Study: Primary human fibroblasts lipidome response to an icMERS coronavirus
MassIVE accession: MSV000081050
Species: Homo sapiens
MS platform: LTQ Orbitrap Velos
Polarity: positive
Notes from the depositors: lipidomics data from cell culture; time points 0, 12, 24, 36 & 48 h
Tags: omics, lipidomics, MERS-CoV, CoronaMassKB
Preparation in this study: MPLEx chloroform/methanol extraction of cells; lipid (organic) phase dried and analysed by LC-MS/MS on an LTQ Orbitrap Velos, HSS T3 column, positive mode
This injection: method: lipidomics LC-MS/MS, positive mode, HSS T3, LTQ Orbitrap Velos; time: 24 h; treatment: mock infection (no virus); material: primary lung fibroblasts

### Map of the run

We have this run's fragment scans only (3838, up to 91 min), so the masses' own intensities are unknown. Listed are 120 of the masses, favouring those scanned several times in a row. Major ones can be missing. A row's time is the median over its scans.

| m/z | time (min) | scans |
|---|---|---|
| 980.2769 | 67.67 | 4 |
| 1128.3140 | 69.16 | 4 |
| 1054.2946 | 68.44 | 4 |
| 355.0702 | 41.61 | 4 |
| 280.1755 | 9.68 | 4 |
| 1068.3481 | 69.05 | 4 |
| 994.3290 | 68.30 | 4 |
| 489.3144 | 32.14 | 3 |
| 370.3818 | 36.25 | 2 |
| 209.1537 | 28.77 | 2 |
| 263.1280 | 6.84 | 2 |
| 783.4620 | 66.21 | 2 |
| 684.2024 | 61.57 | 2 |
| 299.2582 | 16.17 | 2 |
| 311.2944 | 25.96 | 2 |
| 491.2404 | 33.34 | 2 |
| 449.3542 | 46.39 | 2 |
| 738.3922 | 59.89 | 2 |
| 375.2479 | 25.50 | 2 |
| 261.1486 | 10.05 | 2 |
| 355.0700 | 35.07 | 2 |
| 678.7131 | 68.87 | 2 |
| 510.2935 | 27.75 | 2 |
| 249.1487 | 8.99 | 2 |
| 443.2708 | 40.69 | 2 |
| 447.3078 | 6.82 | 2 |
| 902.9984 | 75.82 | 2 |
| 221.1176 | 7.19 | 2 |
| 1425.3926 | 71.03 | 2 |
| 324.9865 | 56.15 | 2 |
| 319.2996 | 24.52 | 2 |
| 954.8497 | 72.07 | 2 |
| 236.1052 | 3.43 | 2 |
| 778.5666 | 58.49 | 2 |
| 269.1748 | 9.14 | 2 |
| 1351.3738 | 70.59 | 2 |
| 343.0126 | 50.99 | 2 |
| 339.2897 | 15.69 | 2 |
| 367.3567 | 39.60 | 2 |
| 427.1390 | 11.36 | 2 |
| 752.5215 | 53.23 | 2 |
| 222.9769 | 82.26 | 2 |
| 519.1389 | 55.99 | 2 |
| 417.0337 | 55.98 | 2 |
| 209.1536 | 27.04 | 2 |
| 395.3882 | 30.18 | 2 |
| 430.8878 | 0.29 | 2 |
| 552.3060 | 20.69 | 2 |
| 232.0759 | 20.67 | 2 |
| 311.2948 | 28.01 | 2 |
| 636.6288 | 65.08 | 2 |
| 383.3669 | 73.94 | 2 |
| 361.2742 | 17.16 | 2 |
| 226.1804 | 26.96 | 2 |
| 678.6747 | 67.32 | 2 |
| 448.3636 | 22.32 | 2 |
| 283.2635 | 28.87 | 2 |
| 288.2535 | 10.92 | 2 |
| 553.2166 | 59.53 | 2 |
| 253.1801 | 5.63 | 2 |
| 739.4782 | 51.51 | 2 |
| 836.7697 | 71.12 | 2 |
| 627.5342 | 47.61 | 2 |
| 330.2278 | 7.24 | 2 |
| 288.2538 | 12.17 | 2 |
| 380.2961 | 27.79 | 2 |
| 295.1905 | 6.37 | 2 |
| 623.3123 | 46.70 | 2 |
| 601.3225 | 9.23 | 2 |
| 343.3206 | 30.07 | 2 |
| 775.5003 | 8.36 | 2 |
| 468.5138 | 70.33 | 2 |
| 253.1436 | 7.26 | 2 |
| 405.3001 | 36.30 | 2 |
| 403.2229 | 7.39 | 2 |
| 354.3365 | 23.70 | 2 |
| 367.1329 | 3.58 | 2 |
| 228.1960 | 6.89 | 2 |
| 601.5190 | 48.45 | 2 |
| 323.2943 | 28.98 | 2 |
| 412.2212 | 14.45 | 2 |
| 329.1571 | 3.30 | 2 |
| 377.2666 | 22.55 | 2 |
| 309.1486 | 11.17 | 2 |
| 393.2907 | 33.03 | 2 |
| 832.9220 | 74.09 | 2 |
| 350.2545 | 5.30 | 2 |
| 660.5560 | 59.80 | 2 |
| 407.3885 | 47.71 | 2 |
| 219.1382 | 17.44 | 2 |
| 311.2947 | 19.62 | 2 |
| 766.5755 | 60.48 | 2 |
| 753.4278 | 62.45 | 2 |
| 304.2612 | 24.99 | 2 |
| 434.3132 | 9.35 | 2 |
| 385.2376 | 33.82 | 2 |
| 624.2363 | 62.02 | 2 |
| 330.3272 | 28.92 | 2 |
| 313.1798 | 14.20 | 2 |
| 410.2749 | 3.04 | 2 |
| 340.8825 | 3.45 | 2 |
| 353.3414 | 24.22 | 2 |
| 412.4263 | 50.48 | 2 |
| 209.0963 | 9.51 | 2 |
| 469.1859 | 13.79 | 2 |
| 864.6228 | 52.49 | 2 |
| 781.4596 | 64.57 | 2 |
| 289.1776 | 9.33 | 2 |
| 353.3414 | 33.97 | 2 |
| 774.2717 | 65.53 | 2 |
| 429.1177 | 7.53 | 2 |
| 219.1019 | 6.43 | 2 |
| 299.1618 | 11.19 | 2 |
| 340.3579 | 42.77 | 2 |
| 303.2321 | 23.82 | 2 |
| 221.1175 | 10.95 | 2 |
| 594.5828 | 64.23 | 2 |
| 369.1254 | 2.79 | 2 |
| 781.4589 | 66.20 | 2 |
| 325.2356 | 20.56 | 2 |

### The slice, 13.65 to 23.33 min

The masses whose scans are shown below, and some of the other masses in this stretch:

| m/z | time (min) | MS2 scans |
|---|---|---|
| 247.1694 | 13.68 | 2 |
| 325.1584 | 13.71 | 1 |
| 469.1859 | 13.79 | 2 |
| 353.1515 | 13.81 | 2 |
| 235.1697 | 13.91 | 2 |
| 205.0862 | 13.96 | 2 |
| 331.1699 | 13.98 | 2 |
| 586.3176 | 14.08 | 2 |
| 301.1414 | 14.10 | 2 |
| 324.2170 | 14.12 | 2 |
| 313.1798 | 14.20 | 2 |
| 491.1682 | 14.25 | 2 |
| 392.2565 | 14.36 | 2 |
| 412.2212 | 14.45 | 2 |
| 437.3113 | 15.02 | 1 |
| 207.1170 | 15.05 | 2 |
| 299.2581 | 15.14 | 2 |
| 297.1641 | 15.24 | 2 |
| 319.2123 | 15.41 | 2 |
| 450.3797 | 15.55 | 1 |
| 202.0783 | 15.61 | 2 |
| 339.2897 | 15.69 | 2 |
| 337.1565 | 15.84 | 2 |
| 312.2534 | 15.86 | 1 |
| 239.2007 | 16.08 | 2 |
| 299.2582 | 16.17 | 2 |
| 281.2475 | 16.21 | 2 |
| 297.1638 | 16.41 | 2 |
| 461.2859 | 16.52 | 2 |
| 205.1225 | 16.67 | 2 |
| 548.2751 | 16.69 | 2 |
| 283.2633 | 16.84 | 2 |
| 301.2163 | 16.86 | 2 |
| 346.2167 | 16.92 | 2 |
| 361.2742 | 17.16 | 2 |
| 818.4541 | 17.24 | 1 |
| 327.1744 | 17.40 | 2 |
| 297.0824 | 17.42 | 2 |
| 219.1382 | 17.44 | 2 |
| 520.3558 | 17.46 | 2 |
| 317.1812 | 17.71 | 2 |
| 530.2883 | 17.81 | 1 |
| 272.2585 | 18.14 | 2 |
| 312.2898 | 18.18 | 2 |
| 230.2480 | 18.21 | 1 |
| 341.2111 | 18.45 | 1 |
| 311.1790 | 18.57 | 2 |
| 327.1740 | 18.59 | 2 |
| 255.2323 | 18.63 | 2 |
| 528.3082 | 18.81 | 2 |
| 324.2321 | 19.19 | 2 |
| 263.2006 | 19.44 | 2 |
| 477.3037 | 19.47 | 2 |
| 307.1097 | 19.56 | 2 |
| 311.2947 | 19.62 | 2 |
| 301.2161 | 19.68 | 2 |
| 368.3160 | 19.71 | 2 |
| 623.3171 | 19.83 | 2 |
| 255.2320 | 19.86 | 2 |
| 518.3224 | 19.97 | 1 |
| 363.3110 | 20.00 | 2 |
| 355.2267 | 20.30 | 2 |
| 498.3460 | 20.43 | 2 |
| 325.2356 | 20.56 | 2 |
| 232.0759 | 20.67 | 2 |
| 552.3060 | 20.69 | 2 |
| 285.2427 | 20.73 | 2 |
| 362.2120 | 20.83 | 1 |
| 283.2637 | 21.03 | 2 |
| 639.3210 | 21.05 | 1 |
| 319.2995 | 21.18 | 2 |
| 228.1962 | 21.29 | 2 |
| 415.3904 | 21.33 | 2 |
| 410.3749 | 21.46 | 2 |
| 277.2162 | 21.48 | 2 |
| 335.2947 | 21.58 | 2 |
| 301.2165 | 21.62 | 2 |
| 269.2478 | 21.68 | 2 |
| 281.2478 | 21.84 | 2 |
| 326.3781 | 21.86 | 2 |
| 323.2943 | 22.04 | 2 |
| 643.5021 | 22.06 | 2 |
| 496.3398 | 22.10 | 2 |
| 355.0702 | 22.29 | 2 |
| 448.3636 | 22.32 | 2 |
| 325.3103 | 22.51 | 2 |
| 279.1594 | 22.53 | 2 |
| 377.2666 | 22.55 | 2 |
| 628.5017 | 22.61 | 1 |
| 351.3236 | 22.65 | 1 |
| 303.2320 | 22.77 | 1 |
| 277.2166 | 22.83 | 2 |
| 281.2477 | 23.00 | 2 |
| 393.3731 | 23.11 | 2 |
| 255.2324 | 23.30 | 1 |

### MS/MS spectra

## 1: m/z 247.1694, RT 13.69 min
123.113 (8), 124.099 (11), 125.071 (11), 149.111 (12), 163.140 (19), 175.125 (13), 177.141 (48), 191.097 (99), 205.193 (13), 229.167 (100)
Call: The ion is C16H23O2+. A better scan would help confirm this. Much of the strong signal is not assigned to this ion.

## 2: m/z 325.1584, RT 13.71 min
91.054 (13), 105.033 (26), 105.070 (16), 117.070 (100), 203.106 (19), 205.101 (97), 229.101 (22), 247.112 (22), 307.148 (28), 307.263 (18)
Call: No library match. Candidate ion formulas, none certain: C24H21O+, score 0.58; C16H25N2O3S+, score 0.42. Assuming C24H21O+: assigned product ions: 307.148 C24H19+, 247.112 C18H15O+, 229.101 C18H13+, 205.101 C16H13+, 117.070 C9H9+, 105.070 C8H9+, 105.033 C7H5O+, 91.054 C7H7+. Mass differences fit H2O to 307.148, C6H6 to 247.112.

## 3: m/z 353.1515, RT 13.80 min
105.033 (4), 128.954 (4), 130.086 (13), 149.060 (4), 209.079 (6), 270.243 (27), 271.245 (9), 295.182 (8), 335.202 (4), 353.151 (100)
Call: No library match. No confident formula. By mass alone: 130.086 C6H12NO2+.

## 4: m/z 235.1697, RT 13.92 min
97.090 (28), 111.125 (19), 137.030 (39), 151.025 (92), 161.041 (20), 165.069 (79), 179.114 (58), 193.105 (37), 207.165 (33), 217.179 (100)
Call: The ion is C15H23O2+. A better scan would help confirm this. Much of the strong signal is not assigned to this ion.

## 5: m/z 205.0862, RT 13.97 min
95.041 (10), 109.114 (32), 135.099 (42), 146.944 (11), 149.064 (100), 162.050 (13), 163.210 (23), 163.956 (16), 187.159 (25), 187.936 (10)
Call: Reads as inorganic or metal-containing ion. A better scan would help confirm this.

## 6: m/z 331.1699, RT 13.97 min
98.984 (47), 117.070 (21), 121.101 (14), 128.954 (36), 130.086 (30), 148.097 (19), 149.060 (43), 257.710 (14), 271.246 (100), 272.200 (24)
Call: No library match. No confident formula. By mass alone: 148.097 C6H14NO3+, 130.086 C6H12NO2+, 121.101 C9H13+, 117.070 C9H9+.

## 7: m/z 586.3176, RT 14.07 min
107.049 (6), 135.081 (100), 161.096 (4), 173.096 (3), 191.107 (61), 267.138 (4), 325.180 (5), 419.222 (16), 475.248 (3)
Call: Tentatively CC(C)(c1ccc(O)cc1)c1ccc(OCC(O)COc2ccc(C(C)(C)c3ccc(OCC4CO4)cc3)cc2)cc1 (C36H40O6, [M+NH4]+).
Assigned peaks: 419.222 = C27H31O4+ | 325.180 = C21H25O3+ | 267.138 = C18H19O2+ | 191.107 = C12H15O2+ | 135.081 = C9H11O+ | 107.049 = C7H7O+
Structure candidates for C36H40O6 [M+NH4]+, most likely first: CC(C)(c1ccc(O)cc1)c1ccc(OCC(O)COc2ccc(C(C)(C)c3ccc(OCC4CO4)cc3)cc2)cc1 57% | CC1(C)c2ccc(cc2)OCC(O)COc2ccc(cc2)C(C)(C)c2ccc(cc2)OCC(O)COc2ccc1cc2 12% | other 31%

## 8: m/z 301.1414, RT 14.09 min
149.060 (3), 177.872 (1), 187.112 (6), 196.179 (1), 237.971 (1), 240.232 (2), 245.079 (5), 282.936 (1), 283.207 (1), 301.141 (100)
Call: Tentative composition C16H22NaO4+.
Assigned peaks: 301.141 = C16H22NaO4+ (precursor) | 245.079 = C12H14NaO4+ loss of C4H8 | 187.112 = C13H15O+ | 149.060 = C9H9O2+

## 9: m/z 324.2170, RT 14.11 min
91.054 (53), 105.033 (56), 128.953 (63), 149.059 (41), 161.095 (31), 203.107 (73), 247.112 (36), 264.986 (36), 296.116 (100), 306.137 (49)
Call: Tentative composition C18H30NO4+. A better scan would help confirm this.

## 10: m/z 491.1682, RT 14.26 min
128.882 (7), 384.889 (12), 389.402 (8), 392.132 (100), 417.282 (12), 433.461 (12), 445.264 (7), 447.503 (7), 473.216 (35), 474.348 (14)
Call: Tentative composition C26H28NaO8+. Another ion of the same compound would help confirm this. Much of the strong signal is not assigned to this ion.

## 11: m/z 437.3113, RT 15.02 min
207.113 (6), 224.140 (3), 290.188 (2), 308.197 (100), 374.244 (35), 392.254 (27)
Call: Tentative composition C23H41N4O4+.
Assigned peaks: 392.254 = C21H34N3O4+ loss of C2H7N | 374.244 = C21H32N3O3+ | 308.197 = C16H26N3O3+ | 207.113 = C11H15N2O2+

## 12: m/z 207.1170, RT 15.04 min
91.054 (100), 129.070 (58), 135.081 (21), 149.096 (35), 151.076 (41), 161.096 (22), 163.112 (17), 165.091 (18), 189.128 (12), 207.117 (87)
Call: Tentative composition C16H15+.

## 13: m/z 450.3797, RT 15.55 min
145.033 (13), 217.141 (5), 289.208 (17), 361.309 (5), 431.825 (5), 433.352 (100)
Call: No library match. Candidate ion formulas, none certain: C24H52NO6+, score 0.78. If right, neutral C24H48O6, [M+NH4]+. Assuming C24H52NO6+: fragments: 433.352 C24H49O6+, 361.309 C24H41O2+. Mass differences fit NH3 to 433.352.

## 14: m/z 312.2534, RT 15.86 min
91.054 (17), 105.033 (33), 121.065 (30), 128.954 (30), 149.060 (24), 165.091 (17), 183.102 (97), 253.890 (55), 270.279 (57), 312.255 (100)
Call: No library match. No confident formula. By mass alone: 91.054 C7H7+.

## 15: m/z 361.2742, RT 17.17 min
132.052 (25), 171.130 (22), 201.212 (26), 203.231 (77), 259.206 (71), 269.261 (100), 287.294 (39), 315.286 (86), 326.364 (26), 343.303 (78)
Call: Tentative composition C23H37O3+. Much of the strong signal is not assigned to this ion.

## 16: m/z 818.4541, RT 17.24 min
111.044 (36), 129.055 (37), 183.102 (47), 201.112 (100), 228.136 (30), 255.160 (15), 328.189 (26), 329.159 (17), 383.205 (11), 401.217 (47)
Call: Tentatively O=C1CCCCC(=O)OCCCCOC(=O)CCCCC(=O)OCCCCOC(=O)CCCCC(=O)OCCCCOC(=O)CCCCC(=O)OCCCCO1 (C40H64O16, [M+NH4]+).
Assigned peaks: 401.217 = C20H33O8+ | 383.205 = C20H31O7+ | 329.159 = C16H25O7+ | 328.189 = C17H28O6+• | 255.160 = C14H23O4+ | 201.112 = C10H17O4+ | 183.102 = C10H15O3+ | 129.055 = C6H9O3+ | 111.044 = C6H7O2+
Structure candidates for C40H64O16 [M+NH4]+, most likely first: O=C1CCCCC(=O)OCCCCOC(=O)CCCCC(=O)OCCCCOC(=O)CCCCC(=O)OCCCCOC(=O)CCCCC(=O)OCCCCO1 59% | other 41%

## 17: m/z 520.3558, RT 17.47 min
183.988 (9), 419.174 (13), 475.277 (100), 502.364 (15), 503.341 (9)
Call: Tentative composition C30H51NO4P+. A better scan would help confirm this. Much of the strong signal is not assigned to this ion.

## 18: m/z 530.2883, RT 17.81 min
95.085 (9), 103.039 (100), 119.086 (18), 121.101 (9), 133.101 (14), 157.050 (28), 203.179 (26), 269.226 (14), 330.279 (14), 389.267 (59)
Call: Ion C26H45NO8P+, likely [M+H]+ of C26H44NO8P; structure open.
Assigned peaks: 389.267 = C24H37O4+ | 330.279 = C22H36NO+ | 269.226 = C20H29+ | 203.179 = C15H23+ | 157.050 = C7H9O4+ | 133.101 = C10H13+ | 121.101 = C9H13+ | 119.086 = C9H11+ | 103.039 = C4H7O3+ | 95.085 = C7H11+
Structure candidates for C26H44NO8P [M+H]+, most likely first: CCCCCC=CCC=CCC=CCC=CCCCC(=O)OCC(COP(=O)(O)OCCN)OC=O (in silico) 7% | CCCCCC=CCC=CCC=CCC=CCCCC(=O)OC(COC=O)COP(=O)(O)OCCN (in silico) 6% | other 87%

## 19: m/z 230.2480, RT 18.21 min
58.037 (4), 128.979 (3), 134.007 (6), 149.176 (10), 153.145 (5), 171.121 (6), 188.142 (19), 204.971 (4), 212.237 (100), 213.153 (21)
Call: The ion is C14H32NO+.
Assigned peaks: 212.237 = C14H30N+ loss of H2O
Structure candidates for C14H31NO [M+H]+, most likely first: 14-aminotetradecan-1-ol, NCCCCCCCCCCCCCCO 20% | 12-(dimethylamino)dodecan-6-ol, CCCCCC(O)CCCCCCN(C)C 13% | other 67%

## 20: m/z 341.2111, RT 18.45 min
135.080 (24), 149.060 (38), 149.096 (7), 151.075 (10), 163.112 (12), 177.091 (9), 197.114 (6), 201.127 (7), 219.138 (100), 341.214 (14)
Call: The ion is C22H29O3+.
Assigned peaks: 341.214 = C22H29O3+ (precursor) | 219.138 = C14H19O2+ | 201.127 = C14H17O+ | 177.091 = C11H13O2+ | 163.112 = C11H15O+ | 151.075 = C9H11O2+ | 149.096 = C10H13O+ | 149.060 = C9H9O2+ | 135.080 = C9H11O+

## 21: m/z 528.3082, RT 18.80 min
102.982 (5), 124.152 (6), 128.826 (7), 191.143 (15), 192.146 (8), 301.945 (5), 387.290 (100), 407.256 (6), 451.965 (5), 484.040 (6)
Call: Level 3: LPE 22:5 | C27H46NO7P | [M+H]+.
Assigned peaks: 407.256 = C20H40O6P+ | 387.290 = C25H39O3+ | 191.143 = C13H19O+

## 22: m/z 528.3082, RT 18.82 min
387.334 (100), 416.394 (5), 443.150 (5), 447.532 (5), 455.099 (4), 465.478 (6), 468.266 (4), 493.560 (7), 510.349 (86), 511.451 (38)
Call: Tentative composition C27H47NO7P+. A better scan would help confirm this. Much of the strong signal is not assigned to this ion.

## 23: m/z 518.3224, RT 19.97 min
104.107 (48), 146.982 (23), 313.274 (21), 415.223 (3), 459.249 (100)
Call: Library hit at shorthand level: LPC 16:0 | C24H50NO7P | [M+Na]+.
Assigned peaks: 459.249 = C21H41NaO7P+ loss of C3H9N | 415.223 = C19H37NaO6P+ | 313.274 = C19H37O3+ | 146.982 = C2H5NaO4P+ | 104.107 = C5H14NO+

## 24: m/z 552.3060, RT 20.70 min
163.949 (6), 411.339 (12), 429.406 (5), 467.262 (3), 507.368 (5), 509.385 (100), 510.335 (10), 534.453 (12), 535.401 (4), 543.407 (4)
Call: The ion is C27H48NNaO7P+. A better scan would help confirm this. Much of the strong signal is not assigned to this ion.

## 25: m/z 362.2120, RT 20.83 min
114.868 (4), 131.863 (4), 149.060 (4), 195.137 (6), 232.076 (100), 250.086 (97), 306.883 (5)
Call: [M+H]+ of C24H27NO2: Octocrylene, CCCCC(CC)COC(=O)C(C#N)=C(c1ccccc1)c1ccccc1, or an isomer much like it.
Assigned peaks: 250.086 = C16H12NO2+ | 232.076 = C16H10NO+ | 149.060 = C9H9O2+
Structure candidates for C24H27NO2 [M+H]+, most likely first: Octocrylene, CCCCC(CC)COC(=O)C(C#N)=C(c1ccccc1)c1ccccc1 40% | octyl 2-cyano-3,3-diphenylprop-2-enoate, CCCCCCCCOC(=O)C(C#N)=C(c1ccccc1)c1ccccc1 6% | octan-2-yl 2-cyano-3,3-diphenylprop-2-enoate, CCCCCCC(C)OC(=O)C(C#N)=C(c1ccccc1)c1ccccc1 3% | other 51%

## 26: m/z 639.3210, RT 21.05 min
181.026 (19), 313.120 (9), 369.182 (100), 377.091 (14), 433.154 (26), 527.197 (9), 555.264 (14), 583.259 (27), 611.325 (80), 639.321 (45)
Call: Formula only (level 4): C35H39FN8O3, [M+H]+.
Assigned peaks: 639.321 = C35H40FN8O3+ (precursor) | 611.325 = C34H40FN8O2+ loss of CO | 583.259 = C31H32FN8O3+ loss of C4H8 | 527.197 = C27H24FN8O3+

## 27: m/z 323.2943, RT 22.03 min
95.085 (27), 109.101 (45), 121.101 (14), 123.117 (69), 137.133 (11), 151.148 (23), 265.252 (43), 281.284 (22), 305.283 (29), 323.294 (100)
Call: The ion is C21H39O2+.
Assigned peaks: 323.294 = C21H39O2+ (precursor) | 305.283 = C21H37O+ loss of H2O | 281.284 = C19H37O+ loss of C2H2O | 265.252 = C18H33O+ loss of C3H6O | 151.148 = C11H19+ | 137.133 = C10H17+ | 123.117 = C9H15+ | 121.101 = C9H13+ | 109.101 = C8H13+ | 95.085 = C7H11+

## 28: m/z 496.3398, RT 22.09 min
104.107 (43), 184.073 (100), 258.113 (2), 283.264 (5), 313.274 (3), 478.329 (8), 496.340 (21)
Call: Fragments are those of a lysophosphatidylcholine. Mass fits LPC 16:0, C24H50NO7P, as [M+H]+.
Assigned peaks: 496.340 = C24H51NO7P+ (precursor) | 478.329 = C24H49NO6P+ loss of H2O | 283.264 = C18H35O2+ | 184.073 = C5H15NO4P+ | 104.107 = C5H14NO+

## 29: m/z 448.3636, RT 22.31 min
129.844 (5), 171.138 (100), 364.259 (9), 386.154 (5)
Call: The ion is C24H50NO6+.
Assigned peaks: 171.138 = C10H19O2+

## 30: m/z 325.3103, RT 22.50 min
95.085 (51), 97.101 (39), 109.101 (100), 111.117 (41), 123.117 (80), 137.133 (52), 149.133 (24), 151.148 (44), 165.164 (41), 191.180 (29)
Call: Ion C21H41O2+, likely [M+H]+ of C21H40O2; structure open.
Assigned peaks: 165.164 = C12H21+ | 151.148 = C11H19+ | 149.133 = C11H17+ | 137.133 = C10H17+ | 123.117 = C9H15+ | 111.117 = C8H15+ | 109.101 = C8H13+ | 97.101 = C7H13+ | 95.085 = C7H11+

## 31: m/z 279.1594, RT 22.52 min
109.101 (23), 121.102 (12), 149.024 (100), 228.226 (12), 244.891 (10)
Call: Ion C16H23O4+, likely [M+H]+ of C16H22O4; structure open.
Assigned peaks: 149.024 = C8H5O3+ | 121.102 = C9H13+ | 109.101 = C8H13+

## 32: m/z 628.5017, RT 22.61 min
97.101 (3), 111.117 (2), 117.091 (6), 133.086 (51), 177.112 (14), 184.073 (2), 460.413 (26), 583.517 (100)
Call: Tentative composition C32H70NO10+.

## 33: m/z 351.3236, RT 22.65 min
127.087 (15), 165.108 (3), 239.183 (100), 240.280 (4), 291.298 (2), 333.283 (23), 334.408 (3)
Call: Tentative composition C19H39N6+. A better scan would help confirm this. Much of the strong signal is not assigned to this ion.

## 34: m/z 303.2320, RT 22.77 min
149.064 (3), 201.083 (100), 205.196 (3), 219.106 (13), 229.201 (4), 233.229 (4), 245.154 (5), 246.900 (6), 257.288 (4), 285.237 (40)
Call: The ion is C20H31O2+. A better scan would help confirm this. Much of the strong signal is not assigned to this ion.

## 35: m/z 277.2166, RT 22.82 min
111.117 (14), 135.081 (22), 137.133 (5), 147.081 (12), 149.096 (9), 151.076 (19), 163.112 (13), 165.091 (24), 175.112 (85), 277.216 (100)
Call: The ion is C18H29O2+.
Assigned peaks: 277.216 = C18H29O2+ (precursor) | 175.112 = C12H15O+ | 165.091 = C10H13O2+ | 163.112 = C11H15O+ | 151.076 = C9H11O2+ | 149.096 = C10H13O+ | 147.081 = C10H11O+ | 137.133 = C10H17+ | 135.081 = C9H11O+ | 111.117 = C8H15+

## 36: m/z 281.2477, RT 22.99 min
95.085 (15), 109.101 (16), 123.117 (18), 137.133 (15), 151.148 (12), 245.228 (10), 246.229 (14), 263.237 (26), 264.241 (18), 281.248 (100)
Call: The ion is C18H33O2+.
Assigned peaks: 281.248 = C18H33O2+ (precursor) | 263.237 = C18H31O+ loss of H2O | 245.228 = C18H29+ loss of 2 H2O | 151.148 = C11H19+ | 137.133 = C10H17+ | 123.117 = C9H15+ | 109.101 = C8H13+ | 95.085 = C7H11+

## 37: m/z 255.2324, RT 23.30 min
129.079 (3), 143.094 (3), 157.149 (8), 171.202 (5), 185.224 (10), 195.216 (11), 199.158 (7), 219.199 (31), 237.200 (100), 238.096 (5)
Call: Tentative composition C16H31O2+. A better scan would help confirm this. Much of the strong signal is not assigned to this ion.

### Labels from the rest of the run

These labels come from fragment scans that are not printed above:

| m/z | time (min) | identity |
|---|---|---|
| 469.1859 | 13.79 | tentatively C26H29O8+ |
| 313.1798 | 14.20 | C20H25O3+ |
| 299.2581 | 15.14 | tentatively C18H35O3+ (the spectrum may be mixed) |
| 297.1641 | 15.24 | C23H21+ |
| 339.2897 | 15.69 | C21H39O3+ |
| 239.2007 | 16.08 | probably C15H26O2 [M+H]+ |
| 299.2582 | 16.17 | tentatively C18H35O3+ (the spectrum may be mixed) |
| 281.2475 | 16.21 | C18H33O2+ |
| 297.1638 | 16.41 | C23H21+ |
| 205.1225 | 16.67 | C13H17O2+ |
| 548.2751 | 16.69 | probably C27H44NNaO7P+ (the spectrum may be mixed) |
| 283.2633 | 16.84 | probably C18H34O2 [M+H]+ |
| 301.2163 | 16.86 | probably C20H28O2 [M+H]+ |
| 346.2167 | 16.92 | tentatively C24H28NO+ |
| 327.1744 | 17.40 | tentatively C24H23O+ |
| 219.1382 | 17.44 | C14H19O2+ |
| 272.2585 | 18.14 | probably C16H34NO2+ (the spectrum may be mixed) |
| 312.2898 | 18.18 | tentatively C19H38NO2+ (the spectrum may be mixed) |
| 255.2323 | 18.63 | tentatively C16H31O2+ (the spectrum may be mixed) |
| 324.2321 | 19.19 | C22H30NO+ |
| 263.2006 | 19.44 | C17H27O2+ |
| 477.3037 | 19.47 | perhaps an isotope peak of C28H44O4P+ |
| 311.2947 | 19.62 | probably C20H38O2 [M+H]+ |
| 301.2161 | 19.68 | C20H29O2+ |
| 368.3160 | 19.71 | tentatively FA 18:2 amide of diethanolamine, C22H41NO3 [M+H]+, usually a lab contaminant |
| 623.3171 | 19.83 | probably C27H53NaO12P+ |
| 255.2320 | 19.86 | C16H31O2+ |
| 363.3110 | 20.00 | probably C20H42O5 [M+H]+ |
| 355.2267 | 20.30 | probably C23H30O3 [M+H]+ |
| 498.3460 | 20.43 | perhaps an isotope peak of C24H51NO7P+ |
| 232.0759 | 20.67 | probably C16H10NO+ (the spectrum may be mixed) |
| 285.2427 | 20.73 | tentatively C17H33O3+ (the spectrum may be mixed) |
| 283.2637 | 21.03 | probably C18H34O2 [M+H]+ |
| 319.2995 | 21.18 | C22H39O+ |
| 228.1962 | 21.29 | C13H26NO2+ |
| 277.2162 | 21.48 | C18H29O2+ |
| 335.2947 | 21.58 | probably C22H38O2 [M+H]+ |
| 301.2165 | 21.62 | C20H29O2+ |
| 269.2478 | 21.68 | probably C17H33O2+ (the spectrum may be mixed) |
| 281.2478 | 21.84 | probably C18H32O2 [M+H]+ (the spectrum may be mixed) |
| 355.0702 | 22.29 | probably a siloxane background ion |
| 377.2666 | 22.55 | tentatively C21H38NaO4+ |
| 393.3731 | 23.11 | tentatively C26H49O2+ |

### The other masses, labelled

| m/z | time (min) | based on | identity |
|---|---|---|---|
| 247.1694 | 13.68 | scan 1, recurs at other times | probably C16H23O2+ (the spectrum may be mixed) (perhaps background, or a peak's tail) |
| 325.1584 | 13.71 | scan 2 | unlabelled |
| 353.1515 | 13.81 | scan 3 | unlabelled |
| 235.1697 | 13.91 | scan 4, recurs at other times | probably C15H23O2+ (the spectrum may be mixed) (perhaps background, or a peak's tail) |
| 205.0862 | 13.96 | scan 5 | probably an inorganic or metal-containing ion |
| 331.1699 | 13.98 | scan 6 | unlabelled |
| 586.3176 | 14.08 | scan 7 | tentatively CC(C)(c1ccc(O)cc1)c1ccc(OCC(O)COc2ccc(C(C)(C)c3ccc(OCC4CO4)cc3)cc2)cc1, C36H40O6 [M+NH4]+, usually a lab contaminant |
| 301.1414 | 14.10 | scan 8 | tentatively C16H22NaO4+ |
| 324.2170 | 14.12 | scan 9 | tentatively C18H30NO4+ |
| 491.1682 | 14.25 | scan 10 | tentatively C26H28NaO8+ (the spectrum may be mixed) |
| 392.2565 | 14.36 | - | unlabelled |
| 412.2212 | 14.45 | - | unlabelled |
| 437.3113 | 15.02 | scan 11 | tentatively C23H41N4O4+ |
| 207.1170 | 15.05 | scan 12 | tentatively C16H15+ |
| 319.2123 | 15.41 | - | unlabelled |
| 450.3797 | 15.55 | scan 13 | unlabelled |
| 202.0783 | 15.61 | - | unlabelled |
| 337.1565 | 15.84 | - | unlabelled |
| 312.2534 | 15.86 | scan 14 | unlabelled |
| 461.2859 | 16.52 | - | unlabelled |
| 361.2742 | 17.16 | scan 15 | tentatively C23H37O3+ (the spectrum may be mixed) |
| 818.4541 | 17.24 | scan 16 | tentatively O=C1CCCCC(=O)OCCCCOC(=O)CCCCC(=O)OCCCCOC(=O)CCCCC(=O)OCCCCOC(=O)CCCCC(=O)OCCCCO1, C40H64O16 [M+NH4]+, usually a lab contaminant |
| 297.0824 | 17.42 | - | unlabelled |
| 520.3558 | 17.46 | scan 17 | tentatively C30H51NO4P+ (the spectrum may be mixed) |
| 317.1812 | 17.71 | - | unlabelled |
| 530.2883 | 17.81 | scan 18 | probably C26H44NO8P [M+H]+ |
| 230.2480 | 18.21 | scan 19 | C14H32NO+ |
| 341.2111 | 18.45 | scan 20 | C22H29O3+ |
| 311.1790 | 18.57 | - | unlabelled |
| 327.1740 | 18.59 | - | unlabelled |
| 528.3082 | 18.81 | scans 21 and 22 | LPE 22:5, C27H46NO7P [M+H]+ |
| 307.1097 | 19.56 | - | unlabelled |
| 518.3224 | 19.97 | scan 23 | putatively LPC 16:0, C24H50NO7P [M+Na]+ |
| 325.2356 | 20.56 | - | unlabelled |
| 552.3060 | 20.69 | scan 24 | probably C27H48NNaO7P+ (the spectrum may be mixed) |
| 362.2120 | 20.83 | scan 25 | Octocrylene or an isomer, C24H27NO2 [M+H]+, usually a lab contaminant |
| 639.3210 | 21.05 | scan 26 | probably C35H39FN8O3 [M+H]+ |
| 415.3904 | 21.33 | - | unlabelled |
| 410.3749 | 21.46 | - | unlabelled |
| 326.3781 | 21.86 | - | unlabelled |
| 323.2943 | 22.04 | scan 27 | C21H39O2+ |
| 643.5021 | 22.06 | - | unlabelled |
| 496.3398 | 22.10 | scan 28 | LPC 16:0, C24H50NO7P [M+H]+ |
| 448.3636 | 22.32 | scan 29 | C24H50NO6+ |
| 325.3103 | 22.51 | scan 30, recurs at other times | probably C21H40O2 [M+H]+ (perhaps background, or a peak's tail) |
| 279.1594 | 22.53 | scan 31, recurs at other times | probably C16H22O4 [M+H]+ (perhaps background, or a peak's tail) |
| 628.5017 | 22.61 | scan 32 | tentatively C32H70NO10+ |
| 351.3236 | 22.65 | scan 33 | tentatively C19H39N6+ (the spectrum may be mixed) |
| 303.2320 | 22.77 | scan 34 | probably C20H31O2+ (the spectrum may be mixed) |
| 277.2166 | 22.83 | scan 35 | C18H29O2+ |
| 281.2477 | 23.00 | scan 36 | C18H33O2+ |
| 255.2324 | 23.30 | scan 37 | tentatively C16H31O2+ (the spectrum may be mixed) |